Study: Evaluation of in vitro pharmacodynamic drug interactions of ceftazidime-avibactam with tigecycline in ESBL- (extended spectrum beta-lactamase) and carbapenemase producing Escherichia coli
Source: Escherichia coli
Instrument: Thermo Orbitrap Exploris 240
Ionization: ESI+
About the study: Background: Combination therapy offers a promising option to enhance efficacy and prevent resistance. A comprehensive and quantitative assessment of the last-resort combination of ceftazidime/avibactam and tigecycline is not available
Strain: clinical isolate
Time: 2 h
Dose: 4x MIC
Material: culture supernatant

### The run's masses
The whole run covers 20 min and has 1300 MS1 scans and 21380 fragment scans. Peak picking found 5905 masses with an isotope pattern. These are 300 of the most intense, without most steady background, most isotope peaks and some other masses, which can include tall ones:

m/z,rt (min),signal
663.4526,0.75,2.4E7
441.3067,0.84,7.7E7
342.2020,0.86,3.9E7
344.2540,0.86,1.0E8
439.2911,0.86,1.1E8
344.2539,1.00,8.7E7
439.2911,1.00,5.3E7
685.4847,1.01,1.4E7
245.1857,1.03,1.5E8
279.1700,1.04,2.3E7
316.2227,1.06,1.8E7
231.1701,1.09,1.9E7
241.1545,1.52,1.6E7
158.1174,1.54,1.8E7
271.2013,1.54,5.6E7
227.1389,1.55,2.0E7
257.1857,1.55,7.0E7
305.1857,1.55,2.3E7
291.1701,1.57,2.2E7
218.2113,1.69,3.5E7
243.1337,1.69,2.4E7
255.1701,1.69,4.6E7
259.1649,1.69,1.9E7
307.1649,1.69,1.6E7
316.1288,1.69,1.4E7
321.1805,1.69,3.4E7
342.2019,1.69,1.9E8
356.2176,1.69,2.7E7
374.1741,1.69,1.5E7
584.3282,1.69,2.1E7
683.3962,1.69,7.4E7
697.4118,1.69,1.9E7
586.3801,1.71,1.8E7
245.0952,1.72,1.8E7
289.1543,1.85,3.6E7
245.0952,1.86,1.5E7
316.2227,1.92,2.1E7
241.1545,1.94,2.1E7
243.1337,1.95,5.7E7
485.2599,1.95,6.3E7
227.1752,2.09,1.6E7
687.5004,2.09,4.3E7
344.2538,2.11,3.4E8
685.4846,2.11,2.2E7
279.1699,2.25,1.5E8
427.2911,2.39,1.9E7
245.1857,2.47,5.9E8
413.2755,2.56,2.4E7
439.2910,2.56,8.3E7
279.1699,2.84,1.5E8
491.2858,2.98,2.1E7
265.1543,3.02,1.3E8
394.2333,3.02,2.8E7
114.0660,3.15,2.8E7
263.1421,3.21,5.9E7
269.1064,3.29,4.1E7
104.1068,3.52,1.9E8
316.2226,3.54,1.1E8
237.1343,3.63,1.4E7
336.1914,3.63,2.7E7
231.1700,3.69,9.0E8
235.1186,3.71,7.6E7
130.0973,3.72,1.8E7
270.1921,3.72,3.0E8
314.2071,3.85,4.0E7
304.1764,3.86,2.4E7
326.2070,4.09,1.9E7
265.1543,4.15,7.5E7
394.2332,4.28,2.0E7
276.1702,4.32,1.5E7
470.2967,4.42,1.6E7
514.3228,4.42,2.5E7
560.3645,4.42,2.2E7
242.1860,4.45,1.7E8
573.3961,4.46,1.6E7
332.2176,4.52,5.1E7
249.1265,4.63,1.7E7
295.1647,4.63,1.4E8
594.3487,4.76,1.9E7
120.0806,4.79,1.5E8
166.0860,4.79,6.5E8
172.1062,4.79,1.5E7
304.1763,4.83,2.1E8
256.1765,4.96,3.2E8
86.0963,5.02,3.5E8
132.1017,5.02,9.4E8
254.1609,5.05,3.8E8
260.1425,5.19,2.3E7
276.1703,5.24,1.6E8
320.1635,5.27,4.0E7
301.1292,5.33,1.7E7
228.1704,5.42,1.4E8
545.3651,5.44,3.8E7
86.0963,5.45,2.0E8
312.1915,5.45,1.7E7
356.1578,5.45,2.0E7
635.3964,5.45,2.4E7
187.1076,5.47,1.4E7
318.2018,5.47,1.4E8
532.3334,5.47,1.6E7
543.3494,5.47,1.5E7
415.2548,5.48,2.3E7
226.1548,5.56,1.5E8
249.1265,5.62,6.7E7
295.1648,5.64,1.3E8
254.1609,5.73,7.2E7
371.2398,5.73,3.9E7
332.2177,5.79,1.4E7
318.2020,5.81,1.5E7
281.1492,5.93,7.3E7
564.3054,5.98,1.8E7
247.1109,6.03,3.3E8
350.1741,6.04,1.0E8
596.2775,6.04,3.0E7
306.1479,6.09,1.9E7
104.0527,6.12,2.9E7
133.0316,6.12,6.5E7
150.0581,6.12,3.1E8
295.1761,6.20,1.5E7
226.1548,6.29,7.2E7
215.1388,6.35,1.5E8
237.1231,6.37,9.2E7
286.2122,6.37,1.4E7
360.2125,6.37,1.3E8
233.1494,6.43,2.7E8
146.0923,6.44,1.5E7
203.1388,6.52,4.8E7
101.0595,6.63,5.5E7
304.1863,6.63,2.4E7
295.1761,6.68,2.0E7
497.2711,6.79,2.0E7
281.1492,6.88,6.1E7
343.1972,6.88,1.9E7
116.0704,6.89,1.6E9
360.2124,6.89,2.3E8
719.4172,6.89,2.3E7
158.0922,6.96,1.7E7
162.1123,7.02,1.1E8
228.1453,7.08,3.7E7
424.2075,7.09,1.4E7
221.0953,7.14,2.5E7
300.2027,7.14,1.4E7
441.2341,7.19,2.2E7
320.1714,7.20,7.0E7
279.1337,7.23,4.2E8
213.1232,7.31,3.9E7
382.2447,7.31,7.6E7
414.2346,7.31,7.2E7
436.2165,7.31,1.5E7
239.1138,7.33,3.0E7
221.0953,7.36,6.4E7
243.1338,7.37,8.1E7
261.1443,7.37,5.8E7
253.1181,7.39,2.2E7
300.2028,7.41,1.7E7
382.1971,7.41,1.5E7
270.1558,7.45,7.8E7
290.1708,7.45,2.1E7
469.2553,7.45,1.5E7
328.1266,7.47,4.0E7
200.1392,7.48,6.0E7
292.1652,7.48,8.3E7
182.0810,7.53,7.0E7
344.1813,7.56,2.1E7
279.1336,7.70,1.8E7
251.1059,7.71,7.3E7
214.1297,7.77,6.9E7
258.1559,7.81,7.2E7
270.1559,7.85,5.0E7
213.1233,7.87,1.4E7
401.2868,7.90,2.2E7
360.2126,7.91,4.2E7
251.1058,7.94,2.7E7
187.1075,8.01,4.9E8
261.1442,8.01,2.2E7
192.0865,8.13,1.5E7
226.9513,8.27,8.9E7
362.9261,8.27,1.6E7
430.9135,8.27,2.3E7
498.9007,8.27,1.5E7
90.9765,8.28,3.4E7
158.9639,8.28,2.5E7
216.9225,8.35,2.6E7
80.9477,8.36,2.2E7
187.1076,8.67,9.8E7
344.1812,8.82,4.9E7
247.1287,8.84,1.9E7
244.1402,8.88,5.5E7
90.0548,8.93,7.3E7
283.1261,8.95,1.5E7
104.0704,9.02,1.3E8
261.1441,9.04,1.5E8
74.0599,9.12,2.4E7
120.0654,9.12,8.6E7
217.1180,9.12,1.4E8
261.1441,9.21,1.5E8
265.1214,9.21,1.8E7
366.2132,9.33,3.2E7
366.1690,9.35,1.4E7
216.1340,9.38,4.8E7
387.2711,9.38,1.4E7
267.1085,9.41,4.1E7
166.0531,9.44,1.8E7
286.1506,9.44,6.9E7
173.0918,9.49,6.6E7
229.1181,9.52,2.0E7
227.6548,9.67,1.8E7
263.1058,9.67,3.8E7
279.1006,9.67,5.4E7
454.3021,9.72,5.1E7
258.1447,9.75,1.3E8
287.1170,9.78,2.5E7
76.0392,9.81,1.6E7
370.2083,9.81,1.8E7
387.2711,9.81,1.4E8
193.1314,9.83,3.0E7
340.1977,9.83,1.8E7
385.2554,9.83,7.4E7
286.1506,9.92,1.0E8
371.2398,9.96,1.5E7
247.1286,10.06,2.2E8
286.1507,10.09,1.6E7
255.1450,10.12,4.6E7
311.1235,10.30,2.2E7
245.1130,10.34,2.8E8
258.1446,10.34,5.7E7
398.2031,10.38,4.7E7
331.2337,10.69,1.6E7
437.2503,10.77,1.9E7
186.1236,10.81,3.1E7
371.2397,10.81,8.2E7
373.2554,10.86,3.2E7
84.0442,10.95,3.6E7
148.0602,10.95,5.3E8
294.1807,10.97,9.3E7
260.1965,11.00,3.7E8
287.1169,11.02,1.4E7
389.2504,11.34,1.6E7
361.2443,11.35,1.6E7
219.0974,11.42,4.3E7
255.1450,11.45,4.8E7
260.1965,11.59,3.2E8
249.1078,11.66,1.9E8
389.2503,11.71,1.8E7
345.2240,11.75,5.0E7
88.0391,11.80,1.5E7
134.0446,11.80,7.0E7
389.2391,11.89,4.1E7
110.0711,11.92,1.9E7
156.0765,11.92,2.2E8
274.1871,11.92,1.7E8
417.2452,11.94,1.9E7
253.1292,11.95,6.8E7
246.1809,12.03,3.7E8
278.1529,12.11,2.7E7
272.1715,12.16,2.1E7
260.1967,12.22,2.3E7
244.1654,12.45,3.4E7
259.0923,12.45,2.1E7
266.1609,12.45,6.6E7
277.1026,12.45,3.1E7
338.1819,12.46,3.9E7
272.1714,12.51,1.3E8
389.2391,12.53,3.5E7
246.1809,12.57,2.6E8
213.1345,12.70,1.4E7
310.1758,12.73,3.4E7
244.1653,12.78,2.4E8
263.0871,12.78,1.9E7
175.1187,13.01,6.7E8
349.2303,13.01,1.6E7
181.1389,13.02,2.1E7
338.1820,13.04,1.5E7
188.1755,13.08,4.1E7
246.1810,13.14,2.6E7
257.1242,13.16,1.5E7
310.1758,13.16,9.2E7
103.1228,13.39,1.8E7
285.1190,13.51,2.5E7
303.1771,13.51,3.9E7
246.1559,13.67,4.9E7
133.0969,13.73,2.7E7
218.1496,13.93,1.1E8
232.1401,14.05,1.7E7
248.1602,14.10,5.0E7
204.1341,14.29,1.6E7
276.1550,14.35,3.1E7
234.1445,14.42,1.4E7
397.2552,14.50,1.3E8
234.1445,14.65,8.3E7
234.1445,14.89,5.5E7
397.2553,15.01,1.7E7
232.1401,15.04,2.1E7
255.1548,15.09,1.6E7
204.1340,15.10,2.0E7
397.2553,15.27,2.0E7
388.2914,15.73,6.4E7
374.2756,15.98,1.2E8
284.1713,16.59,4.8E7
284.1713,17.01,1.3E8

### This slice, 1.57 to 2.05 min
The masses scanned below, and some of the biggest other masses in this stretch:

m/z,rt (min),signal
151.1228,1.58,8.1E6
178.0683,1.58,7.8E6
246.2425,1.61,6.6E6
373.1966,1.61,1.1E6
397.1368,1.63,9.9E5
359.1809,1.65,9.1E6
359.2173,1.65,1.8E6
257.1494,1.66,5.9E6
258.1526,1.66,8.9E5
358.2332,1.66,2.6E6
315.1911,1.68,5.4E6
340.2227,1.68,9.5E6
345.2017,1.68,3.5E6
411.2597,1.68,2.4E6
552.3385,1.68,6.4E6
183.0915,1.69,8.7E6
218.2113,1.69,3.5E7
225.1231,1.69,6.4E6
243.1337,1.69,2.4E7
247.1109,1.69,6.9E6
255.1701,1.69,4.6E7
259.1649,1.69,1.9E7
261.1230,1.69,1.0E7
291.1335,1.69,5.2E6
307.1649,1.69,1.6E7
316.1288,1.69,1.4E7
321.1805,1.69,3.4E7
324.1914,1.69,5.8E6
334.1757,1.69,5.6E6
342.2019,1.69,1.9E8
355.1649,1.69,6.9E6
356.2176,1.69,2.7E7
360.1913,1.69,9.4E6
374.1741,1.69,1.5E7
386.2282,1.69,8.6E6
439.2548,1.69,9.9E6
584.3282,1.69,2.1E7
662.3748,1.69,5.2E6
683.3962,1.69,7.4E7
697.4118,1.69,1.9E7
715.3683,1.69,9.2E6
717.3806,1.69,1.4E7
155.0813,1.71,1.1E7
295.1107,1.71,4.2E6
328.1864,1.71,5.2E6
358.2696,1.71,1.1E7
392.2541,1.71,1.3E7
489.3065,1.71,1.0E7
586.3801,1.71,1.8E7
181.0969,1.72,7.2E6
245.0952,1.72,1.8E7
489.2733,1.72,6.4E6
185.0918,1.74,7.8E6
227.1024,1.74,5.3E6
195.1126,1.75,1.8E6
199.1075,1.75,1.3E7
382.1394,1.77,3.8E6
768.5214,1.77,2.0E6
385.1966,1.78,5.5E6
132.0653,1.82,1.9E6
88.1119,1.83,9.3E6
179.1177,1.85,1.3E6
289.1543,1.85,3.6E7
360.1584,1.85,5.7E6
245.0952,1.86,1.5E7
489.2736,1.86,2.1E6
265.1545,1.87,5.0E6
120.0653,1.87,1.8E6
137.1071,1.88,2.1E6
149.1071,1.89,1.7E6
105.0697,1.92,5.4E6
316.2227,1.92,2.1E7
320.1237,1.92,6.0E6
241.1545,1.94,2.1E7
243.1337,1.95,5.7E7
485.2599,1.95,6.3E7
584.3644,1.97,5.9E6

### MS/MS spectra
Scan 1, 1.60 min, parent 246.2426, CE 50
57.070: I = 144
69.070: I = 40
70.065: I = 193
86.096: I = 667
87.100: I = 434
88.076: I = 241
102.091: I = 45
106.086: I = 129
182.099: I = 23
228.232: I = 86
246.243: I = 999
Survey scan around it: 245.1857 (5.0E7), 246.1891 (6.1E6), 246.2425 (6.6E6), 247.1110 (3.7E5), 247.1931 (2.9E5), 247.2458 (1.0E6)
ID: Ion formula C14H32NO2+; adduct and structure open. Likely class: Fatty Acyls.
Peak formulas, by exact mass: 57.070 C4H9+; 69.070 C5H9+; 228.232 C14H30NO+ (loss of H2O); 246.243 C14H32NO2+ (precursor)

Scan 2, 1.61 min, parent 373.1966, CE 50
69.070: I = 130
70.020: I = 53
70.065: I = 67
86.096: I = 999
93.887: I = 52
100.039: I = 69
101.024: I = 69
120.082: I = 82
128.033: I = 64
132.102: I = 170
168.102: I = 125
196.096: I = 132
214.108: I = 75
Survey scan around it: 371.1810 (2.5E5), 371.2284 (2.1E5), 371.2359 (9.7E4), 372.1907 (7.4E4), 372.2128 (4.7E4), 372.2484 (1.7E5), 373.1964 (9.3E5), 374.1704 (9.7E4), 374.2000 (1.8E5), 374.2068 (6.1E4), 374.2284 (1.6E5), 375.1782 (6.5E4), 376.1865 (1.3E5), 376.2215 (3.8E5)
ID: C17H29N2O7+; most likely C17H28N2O7 as [M+H]+. No structure assigned. Likely class: Carboxylic acids and derivatives.
Peak formulas, by exact mass: 69.070 C5H9+; 70.065 C4H8N+; 86.096 C5H12N+; 100.039 C4H6NO2+; 101.024 C4H5O3+; 128.033 C5H6NO3+; 132.102 C6H14NO2+; 168.102 C9H14NO2+; 196.096 C10H14NO3+
Structure candidates for C17H28N2O7 [M+H]+, most likely first: CCC(C)C(NC(=O)C(NC(=O)C(=O)CCC(=O)O)C(C)CC)C(=O)O (in silico) (0.10); not listed (0.90)

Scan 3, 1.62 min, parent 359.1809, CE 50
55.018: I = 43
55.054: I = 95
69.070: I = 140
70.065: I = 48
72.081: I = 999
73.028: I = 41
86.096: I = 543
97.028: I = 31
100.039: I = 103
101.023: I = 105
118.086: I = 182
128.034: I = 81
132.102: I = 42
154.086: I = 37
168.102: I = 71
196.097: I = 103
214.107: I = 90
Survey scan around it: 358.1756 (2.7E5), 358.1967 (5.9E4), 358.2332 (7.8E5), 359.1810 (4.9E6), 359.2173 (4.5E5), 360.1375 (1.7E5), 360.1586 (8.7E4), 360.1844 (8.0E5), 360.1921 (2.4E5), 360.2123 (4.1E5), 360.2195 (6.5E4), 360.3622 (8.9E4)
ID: C16H27N2O7+; most likely C16H26N2O7 as [M+H]+. No structure assigned. Likely class: Carboxylic acids and derivatives.
Peak formulas, by exact mass: 55.018 C3H3O+; 55.054 C4H7+; 69.070 C5H9+; 70.065 C4H8N+; 72.081 C4H10N+; 73.028 C3H5O2+; 86.096 C5H12N+; 100.039 C4H6NO2+; 101.023 C4H5O3+; 118.086 C5H12NO2+; 128.034 C5H6NO3+; 132.102 C6H14NO2+; 168.102 C9H14NO2+; 196.097 C10H14NO3+; 214.107 C10H16NO4+
Structure candidates for C16H26N2O7 [M+H]+, most likely first: CCC(C)C(NC(=O)C(=O)CCC(=O)O)C(=O)NC(C(=O)O)C(C)C (in silico) (0.22); not listed (0.78)

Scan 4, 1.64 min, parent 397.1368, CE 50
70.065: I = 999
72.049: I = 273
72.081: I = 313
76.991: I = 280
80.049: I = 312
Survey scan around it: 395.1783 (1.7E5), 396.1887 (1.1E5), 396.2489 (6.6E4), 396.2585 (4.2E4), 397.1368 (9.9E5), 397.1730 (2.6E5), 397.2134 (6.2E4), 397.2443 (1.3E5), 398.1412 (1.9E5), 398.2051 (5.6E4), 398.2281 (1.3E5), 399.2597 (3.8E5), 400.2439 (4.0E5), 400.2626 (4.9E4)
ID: Comes out with scan 3, and together they fit one molecule, C16H26N2O7, as [M+H]+ there and [M+K]+ here. That would make the ion C16H26KN2O7+.
Peak formulas, by exact mass: 70.065 C4H8N+; 72.081 C4H10N+; 80.049 C5H6N+

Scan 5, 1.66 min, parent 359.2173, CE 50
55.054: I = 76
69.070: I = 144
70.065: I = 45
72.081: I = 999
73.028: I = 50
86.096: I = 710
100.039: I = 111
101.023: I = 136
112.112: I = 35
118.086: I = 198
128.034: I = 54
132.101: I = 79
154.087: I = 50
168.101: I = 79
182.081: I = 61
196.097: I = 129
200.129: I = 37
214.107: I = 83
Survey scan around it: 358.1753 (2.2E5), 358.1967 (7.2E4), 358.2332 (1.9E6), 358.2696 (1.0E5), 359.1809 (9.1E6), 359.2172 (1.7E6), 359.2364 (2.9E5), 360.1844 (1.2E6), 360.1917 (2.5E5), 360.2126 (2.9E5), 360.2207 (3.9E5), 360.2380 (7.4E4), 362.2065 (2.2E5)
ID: C17H31N2O6+; most likely C17H30N2O6 as [M+H]+. No structure assigned. Likely class: Carboxylic acids and derivatives.
Peak formulas, by exact mass: 55.054 C4H7+; 69.070 C5H9+; 70.065 C4H8N+; 72.081 C4H10N+; 73.028 C3H5O2+; 86.096 C5H12N+; 100.039 C4H6NO2+; 101.023 C4H5O3+; 118.086 C5H12NO2+; 128.034 C5H6NO3+; 132.101 C6H14NO2+; 154.087 C8H12NO2+; 168.101 C9H14NO2+; 182.081 C9H12NO3+; 196.097 C10H14NO3+; 214.107 C10H16NO4+

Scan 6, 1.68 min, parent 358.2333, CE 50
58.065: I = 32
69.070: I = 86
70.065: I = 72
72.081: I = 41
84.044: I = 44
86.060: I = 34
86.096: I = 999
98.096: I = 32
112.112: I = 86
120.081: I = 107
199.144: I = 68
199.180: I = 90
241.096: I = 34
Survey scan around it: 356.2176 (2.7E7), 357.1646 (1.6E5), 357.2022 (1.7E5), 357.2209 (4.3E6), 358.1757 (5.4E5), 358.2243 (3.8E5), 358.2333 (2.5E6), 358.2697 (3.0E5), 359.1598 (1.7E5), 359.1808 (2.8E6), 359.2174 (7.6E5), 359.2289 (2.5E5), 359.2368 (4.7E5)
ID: C17H32N3O5+; most likely C17H31N3O5 as [M+H]+. No structure assigned.
Peak formulas, by exact mass: 69.070 C5H9+; 70.065 C4H8N+; 72.081 C4H10N+; 84.044 C4H6NO+; 86.096 C5H12N+; 112.112 C7H14N+; 120.081 C8H10N+; 199.144 C10H19N2O2+; 199.180 C11H23N2O+

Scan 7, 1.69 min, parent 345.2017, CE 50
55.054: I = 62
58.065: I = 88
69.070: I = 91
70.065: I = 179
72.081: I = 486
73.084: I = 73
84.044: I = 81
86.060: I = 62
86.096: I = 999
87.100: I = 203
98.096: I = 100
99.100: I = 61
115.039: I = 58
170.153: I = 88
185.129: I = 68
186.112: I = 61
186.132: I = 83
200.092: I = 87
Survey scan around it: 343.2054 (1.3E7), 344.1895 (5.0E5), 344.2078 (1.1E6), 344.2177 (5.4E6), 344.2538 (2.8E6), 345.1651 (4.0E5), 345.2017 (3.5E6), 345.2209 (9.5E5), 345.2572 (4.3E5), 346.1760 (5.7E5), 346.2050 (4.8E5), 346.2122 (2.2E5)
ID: C16H29N2O6+; most likely C16H28N2O6 as [M+H]+. No structure assigned. Likely class: Carboxylic acids and derivatives.
Peak formulas, by exact mass: 55.054 C4H7+; 58.065 C3H8N+; 69.070 C5H9+; 70.065 C4H8N+; 72.081 C4H10N+; 84.044 C4H6NO+; 86.060 C4H8NO+; 86.096 C5H12N+; 98.096 C6H12N+; 115.039 C5H7O3+; 170.153 C10H20NO+; 185.129 C9H17N2O2+; 186.112 C9H16NO3+; 200.092 C9H14NO4+

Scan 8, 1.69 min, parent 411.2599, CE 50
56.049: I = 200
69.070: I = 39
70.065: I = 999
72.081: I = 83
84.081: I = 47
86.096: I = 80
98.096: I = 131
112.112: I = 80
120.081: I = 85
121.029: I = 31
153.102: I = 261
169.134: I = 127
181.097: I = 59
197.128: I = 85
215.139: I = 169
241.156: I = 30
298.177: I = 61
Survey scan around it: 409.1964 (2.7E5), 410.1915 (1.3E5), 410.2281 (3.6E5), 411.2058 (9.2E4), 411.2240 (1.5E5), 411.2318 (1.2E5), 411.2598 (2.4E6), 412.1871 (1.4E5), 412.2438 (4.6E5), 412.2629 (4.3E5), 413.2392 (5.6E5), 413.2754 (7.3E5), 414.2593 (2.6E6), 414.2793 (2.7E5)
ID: C20H35N4O5+; most likely C20H34N4O5 as [M+H]+. No structure assigned.
Peak formulas, by exact mass: 56.049 C3H6N+; 70.065 C4H8N+; 72.081 C4H10N+; 84.081 C5H10N+; 86.096 C5H12N+; 98.096 C6H12N+; 112.112 C7H14N+; 120.081 C8H10N+; 153.102 C8H13N2O+; 169.134 C9H17N2O+; 181.097 C9H13N2O2+; 197.128 C10H17N2O2+; 215.139 C10H19N2O3+; 298.177 C14H24N3O4+

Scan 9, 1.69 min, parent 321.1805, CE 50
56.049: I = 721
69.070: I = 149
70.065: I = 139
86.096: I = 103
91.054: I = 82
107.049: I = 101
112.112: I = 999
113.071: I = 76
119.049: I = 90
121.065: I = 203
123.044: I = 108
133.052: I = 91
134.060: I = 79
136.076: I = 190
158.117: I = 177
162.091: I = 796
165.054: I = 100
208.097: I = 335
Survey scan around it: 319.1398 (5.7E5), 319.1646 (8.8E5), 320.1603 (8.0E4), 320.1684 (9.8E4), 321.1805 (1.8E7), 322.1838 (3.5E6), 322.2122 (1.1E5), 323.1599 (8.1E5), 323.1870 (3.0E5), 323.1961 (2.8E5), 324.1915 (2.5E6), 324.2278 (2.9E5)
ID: C17H25N2O4+; most likely C17H24N2O4 as [M+H]+. No structure assigned. Likely class: Carboxylic acids and derivatives.
Peak formulas, by exact mass: 56.049 C3H6N+; 69.070 C5H9+; 70.065 C4H8N+; 86.096 C5H12N+; 91.054 C7H7+; 107.049 C7H7O+; 112.112 C7H14N+; 113.071 C5H9N2O+; 119.049 C8H7O+; 121.065 C8H9O+; 123.044 C7H7O2+; 134.060 C8H8NO+; 136.076 C8H10NO+; 158.117 C8H16NO2+; 162.091 C10H12NO+; 165.054 C9H9O3+; 208.097 C11H14NO3+

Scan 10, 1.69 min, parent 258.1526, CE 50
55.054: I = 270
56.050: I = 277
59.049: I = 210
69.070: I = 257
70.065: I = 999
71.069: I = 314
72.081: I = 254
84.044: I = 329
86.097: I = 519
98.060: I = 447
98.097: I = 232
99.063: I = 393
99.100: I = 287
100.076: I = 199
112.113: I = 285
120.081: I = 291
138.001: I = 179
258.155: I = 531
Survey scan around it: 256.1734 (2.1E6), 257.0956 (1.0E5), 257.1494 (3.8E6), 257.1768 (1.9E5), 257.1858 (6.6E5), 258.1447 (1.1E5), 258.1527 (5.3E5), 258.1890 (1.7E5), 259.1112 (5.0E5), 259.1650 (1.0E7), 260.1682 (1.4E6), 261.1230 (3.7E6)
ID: C12H21N2O4+; most likely C12H20N2O4 as [M+H]+. No structure assigned. What was isolated is the M+1 isotope of that ion.

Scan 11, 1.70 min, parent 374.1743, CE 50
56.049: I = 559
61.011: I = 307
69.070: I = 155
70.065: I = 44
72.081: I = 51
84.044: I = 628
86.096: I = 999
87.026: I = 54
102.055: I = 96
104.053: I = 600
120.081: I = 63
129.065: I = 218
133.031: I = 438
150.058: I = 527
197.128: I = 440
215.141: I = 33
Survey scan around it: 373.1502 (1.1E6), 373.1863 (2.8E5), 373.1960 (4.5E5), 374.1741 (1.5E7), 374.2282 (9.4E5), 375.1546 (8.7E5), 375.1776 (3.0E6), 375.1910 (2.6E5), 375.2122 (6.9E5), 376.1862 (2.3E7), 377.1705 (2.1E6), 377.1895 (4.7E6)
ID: Ion formula C16H28N3O5S+; adduct and structure open.
Peak formulas, by exact mass: 56.049 C3H6N+; 61.011 C2H5S+; 69.070 C5H9+; 70.065 C4H8N+; 72.081 C4H10N+; 84.044 C4H6NO+; 86.096 C5H12N+; 87.026 C4H7S+; 102.055 C4H8NO2+; 104.053 C4H10NS+; 120.081 C8H10N+; 129.065 C5H9N2O2+; 133.031 C5H9O2S+; 150.058 C5H12NO2S+; 197.128 C10H17N2O2+

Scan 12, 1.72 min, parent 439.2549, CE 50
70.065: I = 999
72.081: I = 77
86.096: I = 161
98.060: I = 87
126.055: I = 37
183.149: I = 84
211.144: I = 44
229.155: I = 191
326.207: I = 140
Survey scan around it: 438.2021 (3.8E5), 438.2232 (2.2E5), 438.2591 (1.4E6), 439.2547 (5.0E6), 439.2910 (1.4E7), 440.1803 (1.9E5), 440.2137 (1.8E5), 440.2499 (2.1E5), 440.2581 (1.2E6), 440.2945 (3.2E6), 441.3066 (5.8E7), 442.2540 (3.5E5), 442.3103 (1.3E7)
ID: C21H35N4O6+; most likely C21H34N4O6 as [M+H]+. No structure assigned.
Peak formulas, by exact mass: 70.065 C4H8N+; 72.081 C4H10N+; 86.096 C5H12N+; 98.060 C5H8NO+; 183.149 C10H19N2O+; 211.144 C11H19N2O2+; 229.155 C11H21N2O3+; 326.207 C16H28N3O4+

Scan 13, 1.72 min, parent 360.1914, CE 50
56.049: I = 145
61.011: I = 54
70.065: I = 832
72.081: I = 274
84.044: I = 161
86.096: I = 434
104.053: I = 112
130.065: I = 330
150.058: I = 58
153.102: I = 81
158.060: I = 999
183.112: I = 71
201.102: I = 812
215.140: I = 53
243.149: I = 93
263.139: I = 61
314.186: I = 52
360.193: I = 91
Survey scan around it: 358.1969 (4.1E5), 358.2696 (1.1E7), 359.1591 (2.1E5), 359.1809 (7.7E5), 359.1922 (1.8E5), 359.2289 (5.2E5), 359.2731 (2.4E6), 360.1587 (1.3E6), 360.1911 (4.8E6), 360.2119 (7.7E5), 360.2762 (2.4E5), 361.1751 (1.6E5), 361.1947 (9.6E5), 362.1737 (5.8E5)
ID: C19H26N3O4+; most likely C19H25N3O4 as [M+H]+. No structure assigned.
Peak formulas, by exact mass: 56.049 C3H6N+; 70.065 C4H8N+; 72.081 C4H10N+; 84.044 C4H6NO+; 86.096 C5H12N+; 130.065 C9H8N+; 153.102 C8H13N2O+; 158.060 C10H8NO+; 183.112 C9H15N2O2+; 201.102 C12H13N2O+; 215.140 C10H19N2O3+; 243.149 C15H19N2O+; 263.139 C14H19N2O3+ (loss of C5H7NO); 314.186 C18H24N3O2+ (loss of CH2O2); 360.193 C19H26N3O4+ (precursor)

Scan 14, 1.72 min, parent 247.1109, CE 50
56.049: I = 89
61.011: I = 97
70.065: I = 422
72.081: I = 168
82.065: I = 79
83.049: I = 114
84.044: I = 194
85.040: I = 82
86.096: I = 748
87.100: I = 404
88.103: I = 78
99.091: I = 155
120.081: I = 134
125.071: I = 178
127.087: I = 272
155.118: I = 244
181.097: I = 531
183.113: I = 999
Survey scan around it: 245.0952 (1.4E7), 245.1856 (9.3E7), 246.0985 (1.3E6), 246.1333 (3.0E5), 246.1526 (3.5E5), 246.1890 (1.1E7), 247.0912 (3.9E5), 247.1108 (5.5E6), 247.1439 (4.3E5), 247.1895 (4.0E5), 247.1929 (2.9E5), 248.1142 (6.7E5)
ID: Best ion formula, uncertain: C10H19N2O3S+.
Peak formulas, by exact mass: 56.049 C3H6N+; 61.011 C2H5S+; 70.065 C4H8N+; 72.081 C4H10N+; 82.065 C5H8N+; 83.049 C5H7O+; 84.044 C4H6NO+; 85.040 C3H5N2O+; 86.096 C5H12N+; 99.091 C5H11N2+; 120.081 C8H10N+; 125.071 C6H9N2O+; 127.087 C6H11N2O+; 155.118 C8H15N2O+ (loss of C2H4O2S); 181.097 C9H13N2O2+; 183.113 C9H15N2O2+ (loss of CH4OS)

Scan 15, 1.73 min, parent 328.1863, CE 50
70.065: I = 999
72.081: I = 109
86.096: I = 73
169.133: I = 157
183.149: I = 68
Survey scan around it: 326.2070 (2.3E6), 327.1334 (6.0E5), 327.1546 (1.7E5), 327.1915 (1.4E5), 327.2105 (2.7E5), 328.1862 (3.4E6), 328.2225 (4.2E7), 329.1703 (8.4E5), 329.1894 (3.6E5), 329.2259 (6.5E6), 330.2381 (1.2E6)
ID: C15H26N3O5+; most likely C15H25N3O5 as [M+H]+. No structure assigned.
Peak formulas, by exact mass: 70.065 C4H8N+; 72.081 C4H10N+; 86.096 C5H12N+; 169.133 C9H17N2O+; 183.149 C10H19N2O+
Structure candidates for C15H25N3O5 [M+H]+, most likely first: CC(C)C(NC(=O)C1CCCN1)C(=O)N1CC(O)CC1C(=O)O (in silico) (0.12); not listed (0.88)

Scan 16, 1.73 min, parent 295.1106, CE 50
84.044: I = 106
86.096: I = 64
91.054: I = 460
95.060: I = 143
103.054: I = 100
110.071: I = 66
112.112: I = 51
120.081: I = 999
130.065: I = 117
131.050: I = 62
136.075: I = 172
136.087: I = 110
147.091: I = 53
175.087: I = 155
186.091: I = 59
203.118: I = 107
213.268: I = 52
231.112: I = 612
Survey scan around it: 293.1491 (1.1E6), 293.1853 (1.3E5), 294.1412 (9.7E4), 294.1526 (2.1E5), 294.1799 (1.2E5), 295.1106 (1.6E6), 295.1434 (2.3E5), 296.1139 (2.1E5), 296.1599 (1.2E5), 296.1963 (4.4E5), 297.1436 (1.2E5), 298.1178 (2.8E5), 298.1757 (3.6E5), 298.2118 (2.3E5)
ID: C14H19N2O3S+; most likely C14H18N2O3S as [M+H]+. No structure assigned. Likely class: Carboxylic acids and derivatives.
Peak formulas, by exact mass: 84.044 C4H6NO+; 86.096 C5H12N+; 91.054 C7H7+; 95.060 C5H7N2+; 103.054 C8H7+; 112.112 C7H14N+; 120.081 C8H10N+; 130.065 C9H8N+; 131.050 C9H7O+; 136.075 C8H10NO+; 136.087 C9H12O+•; 147.091 C9H11N2+; 175.087 C10H11N2O+; 186.091 C12H12NO+; 203.118 C12H15N2O+ (loss of C2H4O2S); 231.112 C13H15N2O2+ (loss of CH4OS)

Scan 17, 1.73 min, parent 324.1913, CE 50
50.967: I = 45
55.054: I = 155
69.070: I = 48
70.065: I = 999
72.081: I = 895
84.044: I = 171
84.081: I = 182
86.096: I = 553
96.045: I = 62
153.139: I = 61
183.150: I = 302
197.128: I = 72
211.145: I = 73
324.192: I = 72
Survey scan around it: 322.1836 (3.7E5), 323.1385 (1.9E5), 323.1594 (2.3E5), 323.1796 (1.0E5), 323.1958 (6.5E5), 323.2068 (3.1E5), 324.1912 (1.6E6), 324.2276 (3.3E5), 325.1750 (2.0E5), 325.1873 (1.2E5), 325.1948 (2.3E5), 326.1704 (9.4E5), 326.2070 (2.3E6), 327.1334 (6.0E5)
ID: Best ion formula, uncertain: C16H26N3O4+.
Peak formulas, by exact mass: 55.054 C4H7+; 69.070 C5H9+; 70.065 C4H8N+; 72.081 C4H10N+; 84.044 C4H6NO+; 84.081 C5H10N+; 86.096 C5H12N+; 96.045 C5H6NO+; 153.139 C9H17N2+; 183.150 C10H19N2O+; 197.128 C10H17N2O2+; 211.145 C11H19N2O2+; 324.192 C16H26N3O4+ (precursor)

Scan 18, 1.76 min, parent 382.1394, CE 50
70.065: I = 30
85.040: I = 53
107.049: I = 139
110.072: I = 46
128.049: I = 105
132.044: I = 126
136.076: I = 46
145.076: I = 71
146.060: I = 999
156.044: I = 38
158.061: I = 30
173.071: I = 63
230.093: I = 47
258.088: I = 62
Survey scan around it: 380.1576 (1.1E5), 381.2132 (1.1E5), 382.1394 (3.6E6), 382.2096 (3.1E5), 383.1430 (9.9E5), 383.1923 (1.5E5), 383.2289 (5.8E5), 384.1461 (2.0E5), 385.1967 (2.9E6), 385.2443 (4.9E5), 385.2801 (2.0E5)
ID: C20H20N3O5+; most likely C20H19N3O5 as [M+H]+. No structure assigned.
Peak formulas, by exact mass: 85.040 C3H5N2O+; 107.049 C7H7O+; 110.072 C5H8N3+; 128.049 C9H6N+; 132.044 C8H6NO+; 136.076 C8H10NO+; 145.076 C9H9N2+; 146.060 C9H8NO+; 173.071 C10H9N2O+; 230.093 C12H12N3O2+; 258.088 C13H12N3O3+
Structure candidates for C20H19N3O5 [M+H]+, most likely first: O=C1NC(Cc2ccc(O)cc2)C(=O)N2OC3Nc4ccccc4C3(O)CC12 (in silico) (0.09); O=C1NC(CC2(O)C(=O)Nc3ccccc32)C(=O)NC1Cc1ccc(O)cc1 (in silico) (0.03); not listed (0.88)

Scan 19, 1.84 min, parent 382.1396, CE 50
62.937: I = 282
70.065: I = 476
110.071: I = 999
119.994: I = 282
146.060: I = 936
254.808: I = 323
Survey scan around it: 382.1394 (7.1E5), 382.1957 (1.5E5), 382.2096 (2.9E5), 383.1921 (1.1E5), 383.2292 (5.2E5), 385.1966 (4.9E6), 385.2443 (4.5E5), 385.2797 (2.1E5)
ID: C20H20N3O5+; most likely C20H19N3O5 as [M+H]+. No structure assigned. A better scan would help confirm this.
Peak formulas, by exact mass: 70.065 C4H8N+; 110.071 C5H8N3+; 146.060 C9H8NO+
Structure candidates for C20H19N3O5 [M+H]+, most likely first: O=C1NC(Cc2ccc(O)cc2)C(=O)N2OC3Nc4ccccc4C3(O)CC12 (in silico) (0.07); O=C1NC(CC2(O)C(=O)Nc3ccccc32)C(=O)NC1Cc1ccc(O)cc1 (in silico) (0.03); not listed (0.90)

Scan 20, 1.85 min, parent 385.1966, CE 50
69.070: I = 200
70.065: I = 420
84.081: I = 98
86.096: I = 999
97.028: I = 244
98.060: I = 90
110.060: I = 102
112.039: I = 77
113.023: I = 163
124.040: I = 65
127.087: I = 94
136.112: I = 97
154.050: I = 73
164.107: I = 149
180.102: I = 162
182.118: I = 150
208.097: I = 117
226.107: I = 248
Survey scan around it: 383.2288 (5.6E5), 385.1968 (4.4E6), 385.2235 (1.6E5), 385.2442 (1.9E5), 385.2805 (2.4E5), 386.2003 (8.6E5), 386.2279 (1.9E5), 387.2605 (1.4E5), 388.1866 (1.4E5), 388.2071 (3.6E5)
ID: Precursor loses C8H13NO5 to 182.118. Formula candidates: C18H29N2O7+ 0.85. Top candidate: [M+H]+ of C18H28N2O7. Under C18H29N2O7+: fragment formulas: 226.107 C11H16NO4+, 208.097 C11H14NO3+, 182.118 C10H16NO2+, 180.102 C10H14NO2+, 164.107 C10H14NO+, 154.050 C7H8NO3+, 136.112 C9H14N+, 127.087 C6H11N2O+, 124.040 C6H6NO2+, 113.023 C5H5O3+, 112.039 C5H6NO2+, 110.060 C6H8NO+, 98.060 C5H8NO+, 97.028 C5H5O2+, 86.096 C5H12N+, 84.081 C5H10N+, 70.065 C4H8N+, 69.070 C5H9+. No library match.

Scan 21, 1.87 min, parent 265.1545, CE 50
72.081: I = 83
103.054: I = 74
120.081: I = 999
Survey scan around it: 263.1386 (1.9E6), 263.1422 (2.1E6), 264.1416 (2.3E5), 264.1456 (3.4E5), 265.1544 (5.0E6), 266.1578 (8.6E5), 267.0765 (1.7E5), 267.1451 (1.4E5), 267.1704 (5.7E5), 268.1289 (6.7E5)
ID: [M+H]+ of C14H20N2O3; probably Phenylalanylvaline, CC(C)C(NC(=O)C(N)Cc1ccccc1)C(=O)O or a near isomer. Likely class: Carboxylic acids and derivatives.
Peak formulas, by exact mass: 72.081 C4H10N+; 103.054 C8H7+; 120.081 C8H10N+

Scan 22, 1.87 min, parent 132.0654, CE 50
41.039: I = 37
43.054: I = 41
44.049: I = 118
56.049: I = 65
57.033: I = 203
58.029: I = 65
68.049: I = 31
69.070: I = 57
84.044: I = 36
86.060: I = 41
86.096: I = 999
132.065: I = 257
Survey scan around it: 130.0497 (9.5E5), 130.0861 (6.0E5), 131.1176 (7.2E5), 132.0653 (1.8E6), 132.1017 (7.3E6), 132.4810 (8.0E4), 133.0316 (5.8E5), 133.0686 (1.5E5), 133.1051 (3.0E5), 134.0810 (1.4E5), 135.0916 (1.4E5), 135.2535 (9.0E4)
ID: Ion formula C5H10NO3+; adduct and structure open. Some main peaks are unassigned, so the spectrum may be mixed. The spectrum may be mixed.

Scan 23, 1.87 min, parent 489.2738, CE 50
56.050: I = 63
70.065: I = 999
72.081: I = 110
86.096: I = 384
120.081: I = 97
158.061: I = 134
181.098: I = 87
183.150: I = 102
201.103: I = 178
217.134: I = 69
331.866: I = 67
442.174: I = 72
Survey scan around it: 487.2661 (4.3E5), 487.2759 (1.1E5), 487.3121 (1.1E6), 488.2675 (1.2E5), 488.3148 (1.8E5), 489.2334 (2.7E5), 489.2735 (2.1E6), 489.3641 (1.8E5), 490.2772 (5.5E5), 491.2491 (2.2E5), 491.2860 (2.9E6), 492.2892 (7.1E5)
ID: By mass alone: 120.081 C8H10N+, 86.096 C5H12N+, 72.081 C4H10N+, 70.065 C4H8N+, 56.050 C3H6N+. No formula scored well. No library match.

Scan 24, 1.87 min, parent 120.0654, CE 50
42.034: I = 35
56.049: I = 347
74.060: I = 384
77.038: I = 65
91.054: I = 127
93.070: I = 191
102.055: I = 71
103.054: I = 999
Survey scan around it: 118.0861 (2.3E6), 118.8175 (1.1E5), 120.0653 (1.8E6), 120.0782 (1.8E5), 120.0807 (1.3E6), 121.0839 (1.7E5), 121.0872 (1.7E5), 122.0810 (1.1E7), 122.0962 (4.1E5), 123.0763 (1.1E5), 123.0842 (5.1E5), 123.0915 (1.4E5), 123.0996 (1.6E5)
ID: Ion formula C4H10NO3+; adduct and structure open.

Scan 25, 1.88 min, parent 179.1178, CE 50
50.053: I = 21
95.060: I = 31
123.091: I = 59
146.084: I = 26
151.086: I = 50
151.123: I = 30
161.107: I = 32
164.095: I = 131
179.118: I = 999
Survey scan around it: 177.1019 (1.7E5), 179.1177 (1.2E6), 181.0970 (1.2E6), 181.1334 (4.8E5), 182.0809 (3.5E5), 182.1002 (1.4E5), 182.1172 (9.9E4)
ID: Ion formula C10H15N2O+; adduct and structure open.
Peak formulas, by exact mass: 95.060 C5H7N2+ (loss of C5H8O); 123.091 C7H11N2+ (loss of C3H4O); 146.084 C9H10N2+•; 151.086 C8H11N2O+ (loss of C2H4); 151.123 C9H15N2+ (loss of CO); 161.107 C10H13N2+ (loss of H2O); 164.095 C9H12N2O+•; 179.118 C10H15N2O+ (precursor)

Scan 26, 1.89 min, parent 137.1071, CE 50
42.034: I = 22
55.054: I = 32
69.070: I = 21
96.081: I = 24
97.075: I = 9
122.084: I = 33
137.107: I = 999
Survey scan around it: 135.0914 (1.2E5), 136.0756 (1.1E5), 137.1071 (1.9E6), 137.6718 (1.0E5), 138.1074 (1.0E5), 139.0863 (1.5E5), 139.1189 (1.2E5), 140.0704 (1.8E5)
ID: Ion formula C8H13N2+; adduct and structure open. Likely class: Diazines.
Peak formulas, by exact mass: 42.034 C2H4N+ (loss of C6H9N); 55.054 C4H7+ (loss of C4H6N2); 69.070 C5H9+ (loss of C3H4N2); 96.081 C6H10N+ (loss of C2H3N); 97.075 C5H9N2+ (loss of C3H4); 122.084 C7H10N2+•; 137.107 C8H13N2+ (precursor)

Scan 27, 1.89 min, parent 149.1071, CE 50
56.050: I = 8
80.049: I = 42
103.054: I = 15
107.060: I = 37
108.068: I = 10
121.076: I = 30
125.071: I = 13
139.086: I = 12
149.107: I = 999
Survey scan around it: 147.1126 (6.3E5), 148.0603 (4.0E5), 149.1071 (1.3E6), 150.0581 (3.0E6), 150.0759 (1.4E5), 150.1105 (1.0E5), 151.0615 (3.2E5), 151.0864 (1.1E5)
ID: Ion formula C9H13N2+; adduct and structure open.
Peak formulas, by exact mass: 56.050 C3H6N+ (loss of C6H7N); 80.049 C5H6N+ (loss of C4H7N); 103.054 C8H7+ (loss of CH6N2); 107.060 C6H7N2+ (loss of C3H6); 108.068 C6H8N2+•; 121.076 C7H9N2+ (loss of C2H4); 149.107 C9H13N2+ (precursor)

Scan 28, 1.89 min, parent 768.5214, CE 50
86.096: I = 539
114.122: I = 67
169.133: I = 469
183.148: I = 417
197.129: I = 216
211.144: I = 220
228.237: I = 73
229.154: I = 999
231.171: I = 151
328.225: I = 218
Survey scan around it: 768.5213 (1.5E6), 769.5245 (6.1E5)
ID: By mass alone: 169.133 C9H17N2O+, 86.096 C5H12N+. No formula scored well. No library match.

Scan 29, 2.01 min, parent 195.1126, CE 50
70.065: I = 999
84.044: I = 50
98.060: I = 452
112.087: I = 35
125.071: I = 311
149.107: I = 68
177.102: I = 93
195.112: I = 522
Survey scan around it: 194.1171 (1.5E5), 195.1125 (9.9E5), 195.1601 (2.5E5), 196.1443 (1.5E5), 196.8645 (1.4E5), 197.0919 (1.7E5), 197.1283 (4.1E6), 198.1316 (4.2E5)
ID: Tentatively O=C1C2CCCN2C(=O)C2CCCN12 or a related isomer (C10H14N2O2, [M+H]+).
Peak formulas, by exact mass: 70.065 C4H8N+; 84.044 C4H6NO+; 98.060 C5H8NO+ (loss of C5H7NO); 125.071 C6H9N2O+ (loss of C4H6O); 149.107 C9H13N2+ (loss of CH2O2); 177.102 C10H13N2O+ (loss of H2O); 195.112 C10H15N2O2+ (precursor)

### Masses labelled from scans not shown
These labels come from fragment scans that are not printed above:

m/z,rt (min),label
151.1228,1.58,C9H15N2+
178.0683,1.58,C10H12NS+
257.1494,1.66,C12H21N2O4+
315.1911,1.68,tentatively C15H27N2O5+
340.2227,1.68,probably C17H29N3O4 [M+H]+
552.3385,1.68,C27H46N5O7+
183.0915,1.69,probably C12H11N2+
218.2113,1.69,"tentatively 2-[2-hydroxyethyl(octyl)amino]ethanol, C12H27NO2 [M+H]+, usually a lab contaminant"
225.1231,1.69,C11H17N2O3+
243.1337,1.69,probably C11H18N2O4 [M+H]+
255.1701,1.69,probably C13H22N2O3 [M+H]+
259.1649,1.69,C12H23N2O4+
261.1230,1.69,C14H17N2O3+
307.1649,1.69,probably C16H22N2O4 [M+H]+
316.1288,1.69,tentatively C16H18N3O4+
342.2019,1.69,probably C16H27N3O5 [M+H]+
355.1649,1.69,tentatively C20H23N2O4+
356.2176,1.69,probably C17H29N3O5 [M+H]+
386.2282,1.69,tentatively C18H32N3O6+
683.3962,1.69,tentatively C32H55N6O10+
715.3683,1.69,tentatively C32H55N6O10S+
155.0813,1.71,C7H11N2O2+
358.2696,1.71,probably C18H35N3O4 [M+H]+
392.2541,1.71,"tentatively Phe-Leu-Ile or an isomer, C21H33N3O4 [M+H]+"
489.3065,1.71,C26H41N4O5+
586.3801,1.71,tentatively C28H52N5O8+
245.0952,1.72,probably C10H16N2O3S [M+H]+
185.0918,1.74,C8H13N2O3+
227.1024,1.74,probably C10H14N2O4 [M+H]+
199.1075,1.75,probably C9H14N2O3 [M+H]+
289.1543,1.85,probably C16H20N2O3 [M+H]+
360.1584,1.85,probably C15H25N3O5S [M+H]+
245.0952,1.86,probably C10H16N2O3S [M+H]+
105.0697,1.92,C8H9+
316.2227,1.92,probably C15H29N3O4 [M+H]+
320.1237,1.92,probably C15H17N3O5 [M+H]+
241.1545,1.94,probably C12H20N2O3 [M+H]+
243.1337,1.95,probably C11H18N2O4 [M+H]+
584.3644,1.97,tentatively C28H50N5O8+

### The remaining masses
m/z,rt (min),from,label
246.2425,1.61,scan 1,C14H32NO2+
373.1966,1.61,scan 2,probably C17H28N2O7 [M+H]+
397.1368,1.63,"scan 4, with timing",probably [M+K]+ of the molecule that gives 359.1809 (C16H26N2O7)
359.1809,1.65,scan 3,probably C16H26N2O7 [M+H]+
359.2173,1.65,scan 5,probably C17H30N2O6 [M+H]+
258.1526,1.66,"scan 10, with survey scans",probably an isotope peak of 257.1494
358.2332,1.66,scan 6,probably C17H31N3O5 [M+H]+
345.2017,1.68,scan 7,probably C16H28N2O6 [M+H]+
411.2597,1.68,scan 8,probably C20H34N4O5 [M+H]+
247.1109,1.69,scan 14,tentatively C10H19N2O3S+
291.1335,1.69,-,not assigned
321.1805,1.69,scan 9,probably C17H24N2O4 [M+H]+
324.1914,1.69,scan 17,tentatively C16H26N3O4+
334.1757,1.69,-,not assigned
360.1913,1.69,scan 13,probably C19H25N3O4 [M+H]+
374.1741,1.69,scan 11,C16H28N3O5S+
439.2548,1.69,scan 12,probably C21H34N4O6 [M+H]+
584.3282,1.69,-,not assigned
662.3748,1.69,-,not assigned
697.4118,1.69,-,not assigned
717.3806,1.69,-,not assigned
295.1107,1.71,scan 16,probably C14H18N2O3S [M+H]+
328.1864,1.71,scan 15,probably C15H25N3O5 [M+H]+
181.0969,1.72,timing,probably [M+H-H2O]+ of the molecule that gives 199.1075 (C9H14N2O3)
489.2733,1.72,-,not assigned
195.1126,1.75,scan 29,"tentatively O=C1C2CCCN2C(=O)C2CCCN12 or an isomer, C10H14N2O2 [M+H]+"
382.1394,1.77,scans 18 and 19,probably C20H19N3O5 [M+H]+
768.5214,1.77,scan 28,not assigned
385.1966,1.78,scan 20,not assigned
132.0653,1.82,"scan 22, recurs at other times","probably C5H10NO3+ (the spectrum may be mixed) (perhaps background, or a peak's tail)"
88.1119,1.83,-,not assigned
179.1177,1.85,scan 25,C10H15N2O+
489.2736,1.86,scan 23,not assigned
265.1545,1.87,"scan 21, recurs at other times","likely Phenylalanylvaline or an isomer, C14H20N2O3 [M+H]+ (perhaps background, or a peak's tail)"
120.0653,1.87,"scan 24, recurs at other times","probably C4H10NO3+ (perhaps background, or a peak's tail)"
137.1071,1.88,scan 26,C8H13N2+
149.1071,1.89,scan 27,C9H13N2+
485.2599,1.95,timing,probably [2M+H]+ of the molecule that gives 243.1337 (C11H18N2O4)

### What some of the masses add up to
- At 1.65 min, 2 masses probably come from one molecule, C16H26N2O7: 359.1809 [M+H]+ and 397.1368 [M+K]+.
- At 1.75 min, 2 masses probably come from one molecule, C9H14N2O3: 199.1075 [M+H]+ and 181.0969 [M+H-H2O]+.
- At 1.95 min, 2 masses probably come from one molecule, C11H18N2O4: 243.1337 [M+H]+ and 485.2599 [2M+H]+.